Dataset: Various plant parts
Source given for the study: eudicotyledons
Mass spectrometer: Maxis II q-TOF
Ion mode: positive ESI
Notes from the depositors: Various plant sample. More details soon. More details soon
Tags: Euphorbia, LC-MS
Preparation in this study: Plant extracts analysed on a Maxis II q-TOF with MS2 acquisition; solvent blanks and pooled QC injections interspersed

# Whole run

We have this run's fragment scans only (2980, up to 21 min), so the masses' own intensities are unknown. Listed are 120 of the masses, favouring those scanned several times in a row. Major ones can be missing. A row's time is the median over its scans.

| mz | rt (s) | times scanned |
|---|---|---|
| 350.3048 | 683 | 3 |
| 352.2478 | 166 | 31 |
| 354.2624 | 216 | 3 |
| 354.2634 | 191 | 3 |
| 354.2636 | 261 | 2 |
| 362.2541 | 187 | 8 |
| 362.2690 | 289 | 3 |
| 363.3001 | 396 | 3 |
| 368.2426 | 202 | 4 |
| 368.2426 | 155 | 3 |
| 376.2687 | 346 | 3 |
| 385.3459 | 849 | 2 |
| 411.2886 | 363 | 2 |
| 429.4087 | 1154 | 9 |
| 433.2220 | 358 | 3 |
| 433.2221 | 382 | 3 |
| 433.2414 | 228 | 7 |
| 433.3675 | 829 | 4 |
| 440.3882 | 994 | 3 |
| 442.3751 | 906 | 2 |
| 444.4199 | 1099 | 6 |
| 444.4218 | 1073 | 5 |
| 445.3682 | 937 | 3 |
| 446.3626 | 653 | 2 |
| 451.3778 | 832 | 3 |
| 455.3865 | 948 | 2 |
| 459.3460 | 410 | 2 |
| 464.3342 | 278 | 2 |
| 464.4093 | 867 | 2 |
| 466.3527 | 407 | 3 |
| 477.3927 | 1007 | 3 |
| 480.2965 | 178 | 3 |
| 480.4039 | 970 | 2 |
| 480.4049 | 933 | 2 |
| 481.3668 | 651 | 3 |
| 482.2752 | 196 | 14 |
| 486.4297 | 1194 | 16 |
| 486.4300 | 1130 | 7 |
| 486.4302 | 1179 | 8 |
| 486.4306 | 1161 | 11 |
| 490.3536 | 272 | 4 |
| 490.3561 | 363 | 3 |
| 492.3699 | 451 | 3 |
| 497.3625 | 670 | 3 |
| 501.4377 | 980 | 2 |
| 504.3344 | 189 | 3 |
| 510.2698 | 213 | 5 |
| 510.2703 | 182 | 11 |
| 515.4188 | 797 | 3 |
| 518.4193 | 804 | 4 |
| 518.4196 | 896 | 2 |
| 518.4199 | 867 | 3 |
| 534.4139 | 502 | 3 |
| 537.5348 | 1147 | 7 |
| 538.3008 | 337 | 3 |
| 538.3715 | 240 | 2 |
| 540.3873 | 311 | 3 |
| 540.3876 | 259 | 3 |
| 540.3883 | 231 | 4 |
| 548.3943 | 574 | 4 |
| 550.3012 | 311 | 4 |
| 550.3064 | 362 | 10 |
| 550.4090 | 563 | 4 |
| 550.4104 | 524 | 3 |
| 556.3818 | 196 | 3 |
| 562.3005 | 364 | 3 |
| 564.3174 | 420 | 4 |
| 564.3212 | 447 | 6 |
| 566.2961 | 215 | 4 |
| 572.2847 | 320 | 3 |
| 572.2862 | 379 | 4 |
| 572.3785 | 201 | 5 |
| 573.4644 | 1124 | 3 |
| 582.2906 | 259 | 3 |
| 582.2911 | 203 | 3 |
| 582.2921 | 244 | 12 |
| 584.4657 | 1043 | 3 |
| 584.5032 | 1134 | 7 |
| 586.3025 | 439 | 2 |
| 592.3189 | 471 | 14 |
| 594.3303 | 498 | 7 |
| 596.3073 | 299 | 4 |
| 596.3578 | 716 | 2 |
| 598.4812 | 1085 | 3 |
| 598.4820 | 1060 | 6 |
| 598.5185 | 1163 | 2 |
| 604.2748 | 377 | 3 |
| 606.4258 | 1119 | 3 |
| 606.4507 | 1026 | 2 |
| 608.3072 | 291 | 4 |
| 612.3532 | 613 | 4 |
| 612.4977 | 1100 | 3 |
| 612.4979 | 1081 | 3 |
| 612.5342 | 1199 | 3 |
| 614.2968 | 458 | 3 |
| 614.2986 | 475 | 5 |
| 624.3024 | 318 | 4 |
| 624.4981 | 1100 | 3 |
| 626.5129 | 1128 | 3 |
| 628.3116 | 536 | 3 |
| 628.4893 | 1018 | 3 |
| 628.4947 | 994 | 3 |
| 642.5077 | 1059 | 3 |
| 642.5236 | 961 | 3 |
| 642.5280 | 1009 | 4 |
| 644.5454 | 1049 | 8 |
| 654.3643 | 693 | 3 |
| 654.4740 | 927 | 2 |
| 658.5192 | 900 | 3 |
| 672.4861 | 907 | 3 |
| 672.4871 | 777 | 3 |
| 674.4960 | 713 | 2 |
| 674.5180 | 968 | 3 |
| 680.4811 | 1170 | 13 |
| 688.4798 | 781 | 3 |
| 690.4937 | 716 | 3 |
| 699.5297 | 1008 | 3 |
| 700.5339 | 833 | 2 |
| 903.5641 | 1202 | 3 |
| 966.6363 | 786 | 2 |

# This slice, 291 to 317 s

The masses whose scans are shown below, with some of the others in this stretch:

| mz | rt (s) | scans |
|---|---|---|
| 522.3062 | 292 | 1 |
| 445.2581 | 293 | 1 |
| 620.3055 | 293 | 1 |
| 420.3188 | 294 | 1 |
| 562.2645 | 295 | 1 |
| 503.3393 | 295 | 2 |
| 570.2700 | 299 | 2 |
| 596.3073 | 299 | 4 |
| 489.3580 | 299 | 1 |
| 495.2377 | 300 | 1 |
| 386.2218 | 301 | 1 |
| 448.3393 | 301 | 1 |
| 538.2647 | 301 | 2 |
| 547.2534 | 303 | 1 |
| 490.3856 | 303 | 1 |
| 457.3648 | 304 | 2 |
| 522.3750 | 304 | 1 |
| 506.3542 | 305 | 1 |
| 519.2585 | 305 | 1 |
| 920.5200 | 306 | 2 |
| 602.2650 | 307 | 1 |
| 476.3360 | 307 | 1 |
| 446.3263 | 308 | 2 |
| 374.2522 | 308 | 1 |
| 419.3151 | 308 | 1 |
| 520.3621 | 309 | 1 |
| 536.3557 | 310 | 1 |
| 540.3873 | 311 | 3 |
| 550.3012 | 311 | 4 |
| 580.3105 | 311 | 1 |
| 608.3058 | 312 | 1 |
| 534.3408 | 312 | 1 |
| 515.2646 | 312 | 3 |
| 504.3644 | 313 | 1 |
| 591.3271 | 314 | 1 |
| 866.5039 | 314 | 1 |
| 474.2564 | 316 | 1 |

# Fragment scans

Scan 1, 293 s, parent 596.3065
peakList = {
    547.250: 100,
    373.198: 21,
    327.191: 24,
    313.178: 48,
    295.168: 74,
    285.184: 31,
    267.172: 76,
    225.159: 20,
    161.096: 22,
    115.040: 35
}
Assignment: Ion formula C30H46NO11+; adduct and structure open. Confidence 0.99.

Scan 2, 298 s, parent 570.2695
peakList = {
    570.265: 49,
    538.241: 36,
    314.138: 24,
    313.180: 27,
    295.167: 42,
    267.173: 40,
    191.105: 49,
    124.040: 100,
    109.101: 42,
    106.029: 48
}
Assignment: Ion formula C31H40NO9+; adduct and structure open. This scan alone may not settle the call. Confidence 0.98.

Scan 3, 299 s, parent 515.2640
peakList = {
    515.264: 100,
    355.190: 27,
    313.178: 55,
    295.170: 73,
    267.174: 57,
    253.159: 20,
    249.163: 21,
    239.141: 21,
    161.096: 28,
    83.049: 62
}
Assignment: Best ion formula, uncertain: C29H39O8+. Confidence 0.80.

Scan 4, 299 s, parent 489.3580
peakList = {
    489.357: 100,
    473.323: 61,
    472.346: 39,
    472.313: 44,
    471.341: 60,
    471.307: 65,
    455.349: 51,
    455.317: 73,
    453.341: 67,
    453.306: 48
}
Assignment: Best ion formula, uncertain: C30H49O5+. This scan alone may not settle the call. Confidence 0.85.

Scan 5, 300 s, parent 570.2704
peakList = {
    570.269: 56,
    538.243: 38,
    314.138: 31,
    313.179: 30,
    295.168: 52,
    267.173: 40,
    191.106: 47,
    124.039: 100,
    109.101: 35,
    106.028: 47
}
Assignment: Ion formula C31H40NO9+; adduct and structure open. This scan alone may not settle the call. Confidence 0.91.

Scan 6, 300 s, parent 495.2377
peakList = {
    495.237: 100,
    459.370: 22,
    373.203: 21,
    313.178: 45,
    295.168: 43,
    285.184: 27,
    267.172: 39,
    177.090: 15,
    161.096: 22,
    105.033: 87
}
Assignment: Ion formula C29H35O7+; adduct and structure open. Confidence 0.94.

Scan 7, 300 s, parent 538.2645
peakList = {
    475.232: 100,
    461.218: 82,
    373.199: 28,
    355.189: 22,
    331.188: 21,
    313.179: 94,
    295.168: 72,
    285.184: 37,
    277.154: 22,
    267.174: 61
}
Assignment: Assigned product ions: 475.232 C26H35O8+, 461.218 C25H33O8+, 313.179 C20H25O3+, 295.168 C20H23O2+, 285.184 C19H25O2+, 267.174 C19H23O+. Ion formula C27H40NO10+; adduct and structure open. Confidence 0.98.

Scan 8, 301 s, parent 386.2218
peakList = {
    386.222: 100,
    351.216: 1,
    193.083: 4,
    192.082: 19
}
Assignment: C25H28N3O+; most likely C25H27N3O as [M+H]+. No structure assigned. Confidence 0.71.
Candidates for C25H27N3O [M+H]+, with the chance of each:
- CCCCC1=NC2(CCCC2)C(=O)N1Cc1ccc(-c2ccccc2C#N)cc1, p=0.26
- CCCCc1nc(CCC)cc(=O)n1Cc1ccc(-c2ccccc2C#N)cc1, p=0.04
- not listed, p=0.70

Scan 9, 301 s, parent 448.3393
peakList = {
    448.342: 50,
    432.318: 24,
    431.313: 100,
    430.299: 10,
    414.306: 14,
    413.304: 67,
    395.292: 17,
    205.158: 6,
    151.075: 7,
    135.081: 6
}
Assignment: C27H46NO4+; most likely C27H42O4 as [M+NH4]+. No structure assigned. Confidence 0.96.

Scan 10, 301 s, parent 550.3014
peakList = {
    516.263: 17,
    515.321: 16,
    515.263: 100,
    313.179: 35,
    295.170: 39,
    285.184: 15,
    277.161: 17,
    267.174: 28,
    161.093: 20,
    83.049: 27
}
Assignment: [M+NH4]+ of C29H40O9; a weak lead is CC=C(C)C(=O)OC1C(C)=CC23OC2(CC(C)C3OC(C)=O)C(=O)C(C)C(OC(C)=O)C2C(C1O)C2(C)C or something close to it. Confidence 0.51.
Candidates for C29H40O9 [M+NH4]+, with the chance of each:
- CC=C(C)C(=O)OC1C(C)=CC23OC2(CC(C)C3OC(C)=O)C(=O)C(C)C(OC(C)=O)C2C(C1O)C2(C)C, p=0.09
- CC=C(C)C(=O)OC1C(O)C(C)=CC23OC2(CC(C)C3OC(C)=O)C(=O)C(C)C(OC(C)=O)C2C1C2(C)C, p=0.06
- not listed, p=0.85

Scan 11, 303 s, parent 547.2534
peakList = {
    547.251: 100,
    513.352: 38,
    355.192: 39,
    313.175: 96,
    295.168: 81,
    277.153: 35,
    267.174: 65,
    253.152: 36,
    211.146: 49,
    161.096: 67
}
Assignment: Best ion formula, uncertain: C29H39O10+. Confidence 0.57.

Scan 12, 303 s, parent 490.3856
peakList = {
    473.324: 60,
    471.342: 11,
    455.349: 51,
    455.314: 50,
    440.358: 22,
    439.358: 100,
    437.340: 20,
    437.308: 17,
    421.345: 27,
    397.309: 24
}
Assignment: Ion formula C30H52NO4+; adduct and structure open. This scan alone may not settle the call.

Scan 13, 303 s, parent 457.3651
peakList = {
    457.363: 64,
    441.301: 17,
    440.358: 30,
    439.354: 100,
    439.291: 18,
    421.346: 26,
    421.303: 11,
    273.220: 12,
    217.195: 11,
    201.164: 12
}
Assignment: Fragments: 439.354 C30H47O2+, 421.346 C30H45O+. C30H49O3+; most likely C30H48O3 as [M+H]+. No structure assigned. Confidence 0.84.

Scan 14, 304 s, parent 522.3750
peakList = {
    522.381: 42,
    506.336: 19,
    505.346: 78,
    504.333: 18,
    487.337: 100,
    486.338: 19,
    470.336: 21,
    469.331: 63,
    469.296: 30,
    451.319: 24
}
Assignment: C30H52NO6+; most likely C30H48O6 as [M+NH4]+. No structure assigned. This scan alone may not settle the call. Confidence 0.83.

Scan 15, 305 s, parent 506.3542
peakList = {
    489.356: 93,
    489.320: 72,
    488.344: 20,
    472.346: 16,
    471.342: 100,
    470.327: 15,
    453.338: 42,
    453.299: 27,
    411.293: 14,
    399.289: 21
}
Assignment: Precursor loses H2O to 488.344.

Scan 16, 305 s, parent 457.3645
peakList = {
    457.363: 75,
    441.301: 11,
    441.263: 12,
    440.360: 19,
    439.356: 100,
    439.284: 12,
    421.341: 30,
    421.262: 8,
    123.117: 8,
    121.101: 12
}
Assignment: Best ion formula, uncertain: C30H49O3+. Confidence 0.81.

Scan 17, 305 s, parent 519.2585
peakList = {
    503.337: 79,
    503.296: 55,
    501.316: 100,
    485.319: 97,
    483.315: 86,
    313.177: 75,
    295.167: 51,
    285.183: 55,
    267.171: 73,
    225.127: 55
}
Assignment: Best ion formula, uncertain: C28H39O9+. Confidence 0.54.

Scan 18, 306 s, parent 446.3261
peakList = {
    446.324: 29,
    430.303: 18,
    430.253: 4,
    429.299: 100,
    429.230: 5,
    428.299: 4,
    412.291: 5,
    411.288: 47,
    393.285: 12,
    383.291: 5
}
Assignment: C27H44NO4+; most likely C27H40O4 as [M+NH4]+. No structure assigned. Confidence 0.92.

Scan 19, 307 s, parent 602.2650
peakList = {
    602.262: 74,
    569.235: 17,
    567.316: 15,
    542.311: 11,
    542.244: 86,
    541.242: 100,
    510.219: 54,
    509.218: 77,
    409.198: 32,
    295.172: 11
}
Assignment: Precursor loses C2H4O2 to 542.244.

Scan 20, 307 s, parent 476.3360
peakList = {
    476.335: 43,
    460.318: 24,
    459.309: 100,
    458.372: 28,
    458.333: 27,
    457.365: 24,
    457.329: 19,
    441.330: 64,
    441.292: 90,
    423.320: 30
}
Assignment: Best ion formula, uncertain: C28H46NO5+.

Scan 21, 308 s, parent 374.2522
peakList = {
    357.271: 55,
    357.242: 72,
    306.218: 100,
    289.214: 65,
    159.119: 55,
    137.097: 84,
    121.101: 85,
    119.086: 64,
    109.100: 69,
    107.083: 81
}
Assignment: Best ion formula, uncertain: C19H36NO6+. This scan alone may not settle the call. Confidence 0.79.

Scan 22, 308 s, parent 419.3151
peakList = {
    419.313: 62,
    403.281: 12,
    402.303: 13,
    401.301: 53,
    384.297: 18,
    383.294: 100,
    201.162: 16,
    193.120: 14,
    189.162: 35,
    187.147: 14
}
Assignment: Fragments: 401.301 C26H41O3+, 383.294 C26H39O2+, 201.162 C15H21+, 193.120 C12H17O2+. Precursor ion composition C26H43O4+; no structure assigned.

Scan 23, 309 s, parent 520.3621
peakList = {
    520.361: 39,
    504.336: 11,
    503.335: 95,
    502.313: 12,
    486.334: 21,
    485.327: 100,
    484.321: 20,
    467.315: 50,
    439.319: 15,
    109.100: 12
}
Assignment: Best ion formula, uncertain: C30H50NO6+. This ion alone may not settle the call. Confidence 0.70.

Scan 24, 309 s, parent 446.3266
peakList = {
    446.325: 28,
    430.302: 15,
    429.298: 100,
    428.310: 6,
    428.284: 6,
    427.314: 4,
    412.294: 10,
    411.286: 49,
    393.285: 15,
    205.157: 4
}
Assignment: C27H44NO4+; most likely C27H40O4 as [M+NH4]+. No structure assigned. Confidence 0.92.

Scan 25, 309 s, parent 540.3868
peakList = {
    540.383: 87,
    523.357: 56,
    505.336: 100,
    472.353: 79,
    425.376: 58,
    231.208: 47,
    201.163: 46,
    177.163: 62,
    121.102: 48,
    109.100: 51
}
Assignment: Ion formula C30H54NO7+; adduct and structure open. This scan alone may not settle the call. Confidence 0.91.

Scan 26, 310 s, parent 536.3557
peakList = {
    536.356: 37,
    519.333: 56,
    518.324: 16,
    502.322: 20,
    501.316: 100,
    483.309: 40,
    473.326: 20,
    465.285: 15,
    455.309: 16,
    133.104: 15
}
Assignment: C30H50NO7+; most likely C30H46O7 as [M+NH4]+. No structure assigned. This scan alone may not settle the call. Confidence 0.90.

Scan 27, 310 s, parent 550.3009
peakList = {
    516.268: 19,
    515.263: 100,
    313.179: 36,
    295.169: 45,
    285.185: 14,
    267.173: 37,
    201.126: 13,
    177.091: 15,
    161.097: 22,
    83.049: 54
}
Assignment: [M+NH4]+ of C29H40O9; a weak lead is CC=C(C)C(=O)OC1C(C)=CC23OC2(CC(C)C3OC(C)=O)C(=O)C(C)C(OC(C)=O)C2C(C1O)C2(C)C or something close to it. Confidence 0.51.
Candidates for C29H40O9 [M+NH4]+, with the chance of each:
- CC=C(C)C(=O)OC1C(C)=CC23OC2(CC(C)C3OC(C)=O)C(=O)C(C)C(OC(C)=O)C2C(C1O)C2(C)C, p=0.09
- CC=C(C)C(=O)OC1C(O)C(C)=CC23OC2(CC(C)C3OC(C)=O)C(=O)C(C)C(OC(C)=O)C2C1C2(C)C, p=0.06
- not listed, p=0.85

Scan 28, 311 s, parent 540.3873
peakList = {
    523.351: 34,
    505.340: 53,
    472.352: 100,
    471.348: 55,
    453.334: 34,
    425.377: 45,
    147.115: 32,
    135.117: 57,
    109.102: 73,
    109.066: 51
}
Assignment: Formula candidates: C28H55NNaO7+ 0.11. By mass alone: 109.102 C8H13+.

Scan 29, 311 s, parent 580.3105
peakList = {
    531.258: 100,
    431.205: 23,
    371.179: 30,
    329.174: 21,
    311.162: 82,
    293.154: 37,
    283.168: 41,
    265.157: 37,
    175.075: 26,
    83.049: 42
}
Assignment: Assigned ions: 531.258 C29H39O9+, 311.162 C20H23O3+, 283.168 C19H23O2+, 83.049 C5H7O+. Best ion formula, uncertain: C30H46NO10+. Confidence 0.54.

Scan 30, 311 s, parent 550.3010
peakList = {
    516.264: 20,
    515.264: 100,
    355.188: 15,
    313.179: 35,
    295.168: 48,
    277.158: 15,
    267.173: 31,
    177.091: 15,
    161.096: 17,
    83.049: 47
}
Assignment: Fragment formulas: 515.264 C29H39O8+, 313.179 C20H25O3+, 295.168 C20H23O2+, 83.049 C5H7O+. [M+NH4]+ of C29H40O9; a weak lead is CC=C(C)C(=O)OC1C(C)=CC23OC2(CC(C)C3OC(C)=O)C(=O)C(C)C(OC(C)=O)C2C(C1O)C2(C)C or something close to it. Confidence 0.51. Likely class: Prenol lipids.
Candidates for C29H40O9 [M+NH4]+, with the chance of each:
- CC=C(C)C(=O)OC1C(C)=CC23OC2(CC(C)C3OC(C)=O)C(=O)C(C)C(OC(C)=O)C2C(C1O)C2(C)C, p=0.09
- CC=C(C)C(=O)OC1C(O)C(C)=CC23OC2(CC(C)C3OC(C)=O)C(=O)C(C)C(OC(C)=O)C2C1C2(C)C, p=0.06
- not listed, p=0.85

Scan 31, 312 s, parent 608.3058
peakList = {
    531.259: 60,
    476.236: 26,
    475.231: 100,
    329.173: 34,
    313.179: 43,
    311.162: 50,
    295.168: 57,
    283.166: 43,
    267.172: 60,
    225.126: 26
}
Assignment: Best ion formula, uncertain: C31H46NO11+. This scan alone may not settle the call. Confidence 0.71.

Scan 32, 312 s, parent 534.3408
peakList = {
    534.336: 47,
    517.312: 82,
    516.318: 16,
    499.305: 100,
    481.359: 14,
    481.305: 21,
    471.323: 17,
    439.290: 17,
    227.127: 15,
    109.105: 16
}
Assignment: Best ion formula, uncertain: C30H48NO7+. This scan alone may not settle the call. Confidence 0.81.
Candidates for C30H44O7 [M+NH4]+, with the chance of each:
- Ganoderic acid A, CC(CC(=O)CC(C)C1CC(O)C2(C)C3=C(C(=O)CC12C)C1(C)CCC(=O)C(C)(C)C1CC3O)C(=O)O, p=0.17
- not listed, p=0.83

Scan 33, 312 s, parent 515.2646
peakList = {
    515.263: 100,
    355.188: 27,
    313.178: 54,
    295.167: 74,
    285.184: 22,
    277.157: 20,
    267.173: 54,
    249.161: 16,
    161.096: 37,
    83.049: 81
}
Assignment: Best ion formula, uncertain: C29H39O8+. Confidence 0.80.

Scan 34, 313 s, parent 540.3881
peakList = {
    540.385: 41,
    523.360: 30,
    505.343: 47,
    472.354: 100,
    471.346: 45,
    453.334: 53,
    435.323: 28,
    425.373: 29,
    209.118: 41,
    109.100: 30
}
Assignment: Ion formula C30H54NO7+; adduct and structure open. This scan alone may not settle the call. Confidence 0.93.

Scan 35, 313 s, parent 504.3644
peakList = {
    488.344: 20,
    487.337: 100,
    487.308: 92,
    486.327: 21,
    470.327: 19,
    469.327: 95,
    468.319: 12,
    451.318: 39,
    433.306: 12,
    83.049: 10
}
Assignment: C30H50NO5+; most likely C30H46O5 as [M+NH4]+. No structure assigned. Confidence 0.91.

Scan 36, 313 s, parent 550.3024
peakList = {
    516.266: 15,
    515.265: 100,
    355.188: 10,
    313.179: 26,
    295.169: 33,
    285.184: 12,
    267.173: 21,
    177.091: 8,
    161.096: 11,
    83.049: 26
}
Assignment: Fragments: 515.265 C29H39O8+, 313.179 C20H25O3+, 295.169 C20H23O2+, 83.049 C5H7O+. [M+NH4]+ of C29H40O9; a weak lead is CC=C(C)C(=O)OC1C(C)=CC23OC2(CC(C)C3OC(C)=O)C(=O)C(C)C(OC(C)=O)C2C(C1O)C2(C)C or something close to it. Confidence 0.51.
Candidates for C29H40O9 [M+NH4]+, with the chance of each:
- CC=C(C)C(=O)OC1C(C)=CC23OC2(CC(C)C3OC(C)=O)C(=O)C(C)C(OC(C)=O)C2C(C1O)C2(C)C, p=0.09
- CC=C(C)C(=O)OC1C(O)C(C)=CC23OC2(CC(C)C3OC(C)=O)C(=O)C(C)C(OC(C)=O)C2C1C2(C)C, p=0.06
- not listed, p=0.85

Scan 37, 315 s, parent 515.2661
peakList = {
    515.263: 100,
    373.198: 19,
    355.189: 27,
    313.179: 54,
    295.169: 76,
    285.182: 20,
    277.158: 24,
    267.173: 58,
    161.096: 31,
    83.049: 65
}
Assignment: Best ion formula, uncertain: C29H39O8+. Confidence 0.80.

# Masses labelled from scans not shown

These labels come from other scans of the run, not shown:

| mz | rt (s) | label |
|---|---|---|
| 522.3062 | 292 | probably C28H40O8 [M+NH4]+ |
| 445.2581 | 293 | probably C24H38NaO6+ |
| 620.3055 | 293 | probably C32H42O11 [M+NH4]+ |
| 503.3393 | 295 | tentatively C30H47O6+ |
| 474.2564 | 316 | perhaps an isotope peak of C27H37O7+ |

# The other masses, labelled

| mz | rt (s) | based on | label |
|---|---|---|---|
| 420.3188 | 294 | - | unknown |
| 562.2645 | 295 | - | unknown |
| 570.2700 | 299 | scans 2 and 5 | probably C31H40NO9+ |
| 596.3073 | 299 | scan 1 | C30H46NO11+ |
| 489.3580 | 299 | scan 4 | tentatively C30H49O5+ |
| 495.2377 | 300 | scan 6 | C29H35O7+ |
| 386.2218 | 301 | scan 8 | probably C25H27N3O [M+H]+ |
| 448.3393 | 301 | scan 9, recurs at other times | probably C27H42O4 [M+NH4]+ (perhaps background, or a peak's tail) |
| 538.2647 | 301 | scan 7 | C27H40NO10+ |
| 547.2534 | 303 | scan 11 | tentatively C29H39O10+ |
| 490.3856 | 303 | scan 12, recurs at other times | probably C30H52NO4+ (perhaps background, or a peak's tail) |
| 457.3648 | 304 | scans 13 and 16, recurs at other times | probably C30H48O3 [M+H]+ (perhaps background, or a peak's tail) |
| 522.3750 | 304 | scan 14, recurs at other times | probably C30H48O6 [M+NH4]+ (perhaps background, or a peak's tail) |
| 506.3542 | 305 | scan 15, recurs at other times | unknown (perhaps background, or a peak's tail) |
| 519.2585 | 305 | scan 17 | tentatively C28H39O9+ |
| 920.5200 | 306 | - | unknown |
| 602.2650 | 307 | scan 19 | unknown |
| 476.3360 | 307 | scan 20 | tentatively C28H46NO5+ |
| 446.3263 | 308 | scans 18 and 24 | probably C27H40O4 [M+NH4]+ |
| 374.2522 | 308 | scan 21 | tentatively C19H36NO6+ |
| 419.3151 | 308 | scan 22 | C26H43O4+ |
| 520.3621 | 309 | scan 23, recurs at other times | tentatively C30H50NO6+ (perhaps background, or a peak's tail) |
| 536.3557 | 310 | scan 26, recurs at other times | probably C30H46O7 [M+NH4]+ (perhaps background, or a peak's tail) |
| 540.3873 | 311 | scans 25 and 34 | probably C30H54NO7+ |
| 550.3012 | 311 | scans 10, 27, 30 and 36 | tentatively CC=C(C)C(=O)OC1C(C)=CC23OC2(CC(C)C3OC(C)=O)C(=O)C(C)C(OC(C)=O)C2C(C1O)C2(C)C or an isomer, C29H40O9 [M+NH4]+ |
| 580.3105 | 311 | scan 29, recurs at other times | tentatively C30H46NO10+ (perhaps background, or a peak's tail) |
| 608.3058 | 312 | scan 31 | tentatively C31H46NO11+ |
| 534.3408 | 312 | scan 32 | tentatively C30H48NO7+ |
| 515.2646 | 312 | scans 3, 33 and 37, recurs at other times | tentatively C29H39O8+ (perhaps background, or a peak's tail) |
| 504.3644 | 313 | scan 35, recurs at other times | probably C30H46O5 [M+NH4]+ (perhaps background, or a peak's tail) |
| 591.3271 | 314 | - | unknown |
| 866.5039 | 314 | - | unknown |